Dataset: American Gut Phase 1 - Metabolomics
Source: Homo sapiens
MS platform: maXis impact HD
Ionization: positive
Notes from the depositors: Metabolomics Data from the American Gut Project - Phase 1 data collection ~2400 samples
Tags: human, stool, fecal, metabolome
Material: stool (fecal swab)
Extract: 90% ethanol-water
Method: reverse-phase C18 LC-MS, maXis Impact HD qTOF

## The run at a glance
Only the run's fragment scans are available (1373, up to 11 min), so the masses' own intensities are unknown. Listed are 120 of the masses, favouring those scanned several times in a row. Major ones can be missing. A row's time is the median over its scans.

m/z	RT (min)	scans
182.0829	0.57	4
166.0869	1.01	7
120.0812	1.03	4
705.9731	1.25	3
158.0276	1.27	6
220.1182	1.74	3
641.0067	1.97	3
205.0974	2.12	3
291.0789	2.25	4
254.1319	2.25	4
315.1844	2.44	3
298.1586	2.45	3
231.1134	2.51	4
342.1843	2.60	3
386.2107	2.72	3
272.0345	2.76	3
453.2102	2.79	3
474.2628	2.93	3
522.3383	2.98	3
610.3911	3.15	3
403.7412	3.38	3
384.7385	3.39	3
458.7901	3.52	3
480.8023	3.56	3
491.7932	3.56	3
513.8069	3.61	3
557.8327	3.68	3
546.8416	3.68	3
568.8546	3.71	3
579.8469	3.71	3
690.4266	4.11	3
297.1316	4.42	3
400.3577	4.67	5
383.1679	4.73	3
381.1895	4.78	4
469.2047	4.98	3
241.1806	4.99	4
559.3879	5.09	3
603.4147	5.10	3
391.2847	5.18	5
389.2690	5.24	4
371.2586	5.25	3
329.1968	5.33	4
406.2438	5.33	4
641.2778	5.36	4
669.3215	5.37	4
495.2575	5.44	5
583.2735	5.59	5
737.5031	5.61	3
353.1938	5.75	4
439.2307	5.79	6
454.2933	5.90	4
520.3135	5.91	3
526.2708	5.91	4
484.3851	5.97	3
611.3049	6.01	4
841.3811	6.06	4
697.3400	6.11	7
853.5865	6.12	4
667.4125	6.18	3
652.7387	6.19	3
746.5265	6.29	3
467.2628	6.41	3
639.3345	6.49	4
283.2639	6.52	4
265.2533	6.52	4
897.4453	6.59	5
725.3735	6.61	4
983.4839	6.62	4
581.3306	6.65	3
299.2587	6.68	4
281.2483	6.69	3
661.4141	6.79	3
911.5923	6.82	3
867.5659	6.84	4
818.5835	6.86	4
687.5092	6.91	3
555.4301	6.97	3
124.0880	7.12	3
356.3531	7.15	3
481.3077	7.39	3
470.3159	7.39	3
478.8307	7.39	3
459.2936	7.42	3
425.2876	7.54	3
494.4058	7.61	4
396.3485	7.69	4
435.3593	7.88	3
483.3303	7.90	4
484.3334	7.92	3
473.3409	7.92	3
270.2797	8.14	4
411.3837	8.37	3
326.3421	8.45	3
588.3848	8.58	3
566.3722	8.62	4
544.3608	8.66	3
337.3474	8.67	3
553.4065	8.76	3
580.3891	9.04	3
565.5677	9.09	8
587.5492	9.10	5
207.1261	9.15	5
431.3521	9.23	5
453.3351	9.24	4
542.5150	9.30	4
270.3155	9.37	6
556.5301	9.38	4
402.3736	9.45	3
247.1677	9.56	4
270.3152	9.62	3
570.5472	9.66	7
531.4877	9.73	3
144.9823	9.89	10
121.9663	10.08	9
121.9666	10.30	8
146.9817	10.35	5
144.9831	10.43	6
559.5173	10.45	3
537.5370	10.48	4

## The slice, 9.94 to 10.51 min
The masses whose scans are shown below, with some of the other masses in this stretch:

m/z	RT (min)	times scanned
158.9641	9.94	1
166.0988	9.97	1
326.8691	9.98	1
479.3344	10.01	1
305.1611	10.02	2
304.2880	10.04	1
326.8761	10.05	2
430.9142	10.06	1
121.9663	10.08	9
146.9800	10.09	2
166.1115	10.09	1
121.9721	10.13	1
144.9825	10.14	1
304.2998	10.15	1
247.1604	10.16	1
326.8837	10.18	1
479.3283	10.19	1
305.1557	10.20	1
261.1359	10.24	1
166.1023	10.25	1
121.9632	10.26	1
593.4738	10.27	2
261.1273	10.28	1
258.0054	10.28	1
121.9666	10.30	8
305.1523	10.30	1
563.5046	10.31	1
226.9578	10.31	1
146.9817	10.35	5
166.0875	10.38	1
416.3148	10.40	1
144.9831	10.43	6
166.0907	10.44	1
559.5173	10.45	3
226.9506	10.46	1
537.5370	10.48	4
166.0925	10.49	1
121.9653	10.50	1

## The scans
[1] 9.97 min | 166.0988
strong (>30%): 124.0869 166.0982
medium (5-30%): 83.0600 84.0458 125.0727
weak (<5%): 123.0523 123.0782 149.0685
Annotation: Likely formula C8H11N3O ([M+H]+, ion C8H12N3O+).
Peak formulas, by exact mass: 166.0982 precursor | 124.0869 C6H10N3+ (loss of C2H2O) | 83.0600 C4H7N2+ (loss of C4H5NO)
Chance of each structure for C8H11N3O [M+H]+: N-(2,4-diaminophenyl)acetamide, CC(=O)Nc1ccc(N)cc1N (0.06) | CC(=O)Nc1ccc(C)c(N)n1 (in silico) (0.05) | CC(=O)Nc1nc(N)ccc1C (in silico) (0.04) | CC(=O)Nc1cc(C)cc(N)n1 (in silico) (0.04) | none of these (0.81)

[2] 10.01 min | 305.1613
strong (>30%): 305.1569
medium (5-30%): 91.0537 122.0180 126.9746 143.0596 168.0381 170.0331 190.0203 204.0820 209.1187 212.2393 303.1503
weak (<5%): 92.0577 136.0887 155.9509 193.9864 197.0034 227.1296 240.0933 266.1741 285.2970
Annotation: By mass alone: 143.0596 C9H7N2+, 91.0537 C7H7+. Commonly read as 91.0537 (benzyl or tropylium), though other structures fit.

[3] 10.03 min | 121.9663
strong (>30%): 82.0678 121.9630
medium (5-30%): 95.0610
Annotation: Likely inorganic or metal-containing ion. A better scan would help confirm this.

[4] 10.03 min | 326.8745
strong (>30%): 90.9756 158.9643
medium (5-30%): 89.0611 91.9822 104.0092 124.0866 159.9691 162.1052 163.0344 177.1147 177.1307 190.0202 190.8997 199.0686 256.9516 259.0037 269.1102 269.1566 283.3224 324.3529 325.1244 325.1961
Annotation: Likely inorganic or metal-containing ion. A better scan would help confirm this.

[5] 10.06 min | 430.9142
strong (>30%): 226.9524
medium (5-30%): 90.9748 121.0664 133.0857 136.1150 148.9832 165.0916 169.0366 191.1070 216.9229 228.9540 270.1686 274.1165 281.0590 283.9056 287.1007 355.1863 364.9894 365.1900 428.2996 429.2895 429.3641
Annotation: Likely salt cluster ion. A better scan would help confirm this.

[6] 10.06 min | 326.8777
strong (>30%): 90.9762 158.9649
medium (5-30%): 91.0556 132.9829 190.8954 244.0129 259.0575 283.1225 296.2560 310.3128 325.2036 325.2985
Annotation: Reads as salt cluster ion (C2H6O6Cl2Na4K+).

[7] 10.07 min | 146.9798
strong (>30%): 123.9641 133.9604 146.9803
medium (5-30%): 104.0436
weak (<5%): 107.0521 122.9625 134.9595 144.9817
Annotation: Likely inorganic or metal-containing ion.

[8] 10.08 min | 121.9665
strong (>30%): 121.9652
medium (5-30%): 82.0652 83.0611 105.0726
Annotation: Likely inorganic or metal-containing ion. A better scan would help confirm this.

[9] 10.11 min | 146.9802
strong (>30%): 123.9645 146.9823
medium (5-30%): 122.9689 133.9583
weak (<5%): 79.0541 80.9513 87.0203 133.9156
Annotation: Likely inorganic or metal-containing ion.

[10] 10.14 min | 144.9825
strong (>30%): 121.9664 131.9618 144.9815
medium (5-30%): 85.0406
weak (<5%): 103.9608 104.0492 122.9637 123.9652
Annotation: Likely inorganic or metal-containing ion.

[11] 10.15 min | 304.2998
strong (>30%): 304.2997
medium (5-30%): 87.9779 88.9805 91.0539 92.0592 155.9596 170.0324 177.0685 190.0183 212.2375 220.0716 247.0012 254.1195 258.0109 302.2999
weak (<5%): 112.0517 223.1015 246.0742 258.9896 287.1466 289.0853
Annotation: Best ion formula, uncertain: C21H38N+.

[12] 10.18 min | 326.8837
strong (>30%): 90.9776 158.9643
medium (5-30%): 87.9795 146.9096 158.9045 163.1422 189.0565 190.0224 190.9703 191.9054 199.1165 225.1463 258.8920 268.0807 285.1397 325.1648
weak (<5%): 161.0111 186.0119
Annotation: Likely inorganic or metal-containing ion.

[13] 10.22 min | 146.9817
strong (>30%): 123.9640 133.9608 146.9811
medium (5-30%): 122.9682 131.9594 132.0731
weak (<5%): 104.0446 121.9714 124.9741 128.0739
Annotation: Likely inorganic or metal-containing ion.

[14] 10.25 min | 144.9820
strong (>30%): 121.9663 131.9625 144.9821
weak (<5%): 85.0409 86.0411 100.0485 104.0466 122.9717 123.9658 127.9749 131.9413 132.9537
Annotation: Likely inorganic or metal-containing ion.

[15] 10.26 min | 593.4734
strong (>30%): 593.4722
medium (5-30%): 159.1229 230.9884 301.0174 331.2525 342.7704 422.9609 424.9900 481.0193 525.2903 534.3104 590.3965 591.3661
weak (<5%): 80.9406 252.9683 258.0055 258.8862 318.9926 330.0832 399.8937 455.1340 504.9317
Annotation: Best ion formula, uncertain: C36H65O6+. A better scan would help confirm this.

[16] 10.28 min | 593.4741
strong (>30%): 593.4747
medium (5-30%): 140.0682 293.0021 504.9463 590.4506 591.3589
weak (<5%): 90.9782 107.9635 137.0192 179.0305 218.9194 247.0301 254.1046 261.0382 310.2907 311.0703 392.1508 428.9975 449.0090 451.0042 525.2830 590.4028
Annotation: Best ion formula, uncertain: C36H65O6+. A better scan would help confirm this.

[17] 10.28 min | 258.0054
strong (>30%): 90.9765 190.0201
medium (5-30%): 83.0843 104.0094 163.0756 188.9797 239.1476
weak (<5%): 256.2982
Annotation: Likely inorganic or metal-containing ion. A better scan would help confirm this.

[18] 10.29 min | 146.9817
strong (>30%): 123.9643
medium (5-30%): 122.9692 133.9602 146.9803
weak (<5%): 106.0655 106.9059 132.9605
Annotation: Likely inorganic or metal-containing ion.

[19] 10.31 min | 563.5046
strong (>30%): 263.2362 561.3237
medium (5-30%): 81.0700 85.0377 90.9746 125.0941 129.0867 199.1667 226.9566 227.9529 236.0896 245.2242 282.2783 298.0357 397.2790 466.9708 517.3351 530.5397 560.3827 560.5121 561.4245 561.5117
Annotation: Best ion formula, uncertain: C36H67O4+. Much of the strong signal is not assigned to this ion.

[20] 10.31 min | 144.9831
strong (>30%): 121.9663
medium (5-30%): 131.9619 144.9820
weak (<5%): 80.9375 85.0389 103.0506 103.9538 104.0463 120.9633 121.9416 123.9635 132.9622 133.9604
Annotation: Likely inorganic or metal-containing ion.

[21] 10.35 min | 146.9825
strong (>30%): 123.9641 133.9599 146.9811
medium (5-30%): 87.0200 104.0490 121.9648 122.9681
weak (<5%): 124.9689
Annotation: Likely inorganic or metal-containing ion.

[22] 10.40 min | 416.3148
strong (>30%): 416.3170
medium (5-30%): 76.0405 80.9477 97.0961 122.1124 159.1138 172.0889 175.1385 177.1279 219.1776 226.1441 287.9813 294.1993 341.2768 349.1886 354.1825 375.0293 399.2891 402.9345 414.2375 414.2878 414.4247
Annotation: Best ion formula, uncertain: C26H42NO3+.

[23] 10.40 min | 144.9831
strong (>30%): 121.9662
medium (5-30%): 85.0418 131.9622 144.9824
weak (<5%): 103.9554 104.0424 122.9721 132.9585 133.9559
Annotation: Likely inorganic or metal-containing ion.

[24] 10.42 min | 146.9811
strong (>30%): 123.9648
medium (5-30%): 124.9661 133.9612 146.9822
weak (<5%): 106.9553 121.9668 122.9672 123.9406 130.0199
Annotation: Likely inorganic or metal-containing ion.

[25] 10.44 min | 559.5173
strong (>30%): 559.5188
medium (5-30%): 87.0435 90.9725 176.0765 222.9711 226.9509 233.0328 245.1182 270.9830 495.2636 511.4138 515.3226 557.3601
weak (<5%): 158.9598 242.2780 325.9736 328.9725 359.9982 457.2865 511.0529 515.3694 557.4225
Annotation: Best ion formula, uncertain: C34H68N2NaO2+. This ion alone may not settle the call.

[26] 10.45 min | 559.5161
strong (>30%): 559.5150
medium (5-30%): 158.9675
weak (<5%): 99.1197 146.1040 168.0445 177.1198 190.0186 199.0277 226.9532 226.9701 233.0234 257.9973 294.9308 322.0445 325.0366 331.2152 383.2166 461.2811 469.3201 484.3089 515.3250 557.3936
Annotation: Best ion formula, uncertain: C34H68N2NaO2+. This ion alone may not settle the call.

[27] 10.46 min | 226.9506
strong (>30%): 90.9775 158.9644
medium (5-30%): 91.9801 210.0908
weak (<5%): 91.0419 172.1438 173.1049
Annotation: Likely salt cluster ion. A better scan would help confirm this.

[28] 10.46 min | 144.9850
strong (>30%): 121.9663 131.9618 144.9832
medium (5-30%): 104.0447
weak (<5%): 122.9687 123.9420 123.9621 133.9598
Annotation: Likely inorganic or metal-containing ion. A better scan would help confirm this.

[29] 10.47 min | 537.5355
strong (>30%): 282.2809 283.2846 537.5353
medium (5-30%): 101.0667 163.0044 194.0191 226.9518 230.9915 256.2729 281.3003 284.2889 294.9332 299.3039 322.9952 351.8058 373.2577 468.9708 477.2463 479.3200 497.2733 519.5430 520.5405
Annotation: Best ion formula, uncertain: C34H69N2O2+.

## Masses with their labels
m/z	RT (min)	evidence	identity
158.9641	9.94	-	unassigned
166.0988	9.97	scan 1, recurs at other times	probably C8H11N3O [M+H]+ (perhaps background, or a peak's tail)
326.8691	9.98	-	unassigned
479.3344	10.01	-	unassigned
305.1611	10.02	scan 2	unassigned
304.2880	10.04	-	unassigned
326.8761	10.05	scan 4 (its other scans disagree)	probably an inorganic or metal-containing ion
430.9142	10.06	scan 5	probably a salt cluster ion
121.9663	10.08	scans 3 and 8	probably an inorganic or metal-containing ion
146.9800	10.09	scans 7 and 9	probably an inorganic or metal-containing ion
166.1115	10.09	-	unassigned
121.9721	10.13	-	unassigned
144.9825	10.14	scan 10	probably an inorganic or metal-containing ion
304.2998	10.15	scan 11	tentatively C21H38N+
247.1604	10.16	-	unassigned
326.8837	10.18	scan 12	probably an inorganic or metal-containing ion
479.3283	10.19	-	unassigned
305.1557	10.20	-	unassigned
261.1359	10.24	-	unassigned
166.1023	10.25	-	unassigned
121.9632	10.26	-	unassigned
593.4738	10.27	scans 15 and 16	tentatively C36H65O6+
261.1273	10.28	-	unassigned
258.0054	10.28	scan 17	probably an inorganic or metal-containing ion
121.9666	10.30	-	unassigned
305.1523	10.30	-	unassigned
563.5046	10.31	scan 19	tentatively C36H67O4+ (the spectrum may be mixed)
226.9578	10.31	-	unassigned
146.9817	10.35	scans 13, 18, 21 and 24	probably an inorganic or metal-containing ion
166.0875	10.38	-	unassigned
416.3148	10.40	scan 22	tentatively C26H42NO3+
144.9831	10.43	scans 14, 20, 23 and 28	probably an inorganic or metal-containing ion
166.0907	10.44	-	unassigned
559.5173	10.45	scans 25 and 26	tentatively C34H68N2NaO2+
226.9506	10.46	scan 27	probably a salt cluster ion
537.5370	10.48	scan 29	tentatively C34H69N2O2+
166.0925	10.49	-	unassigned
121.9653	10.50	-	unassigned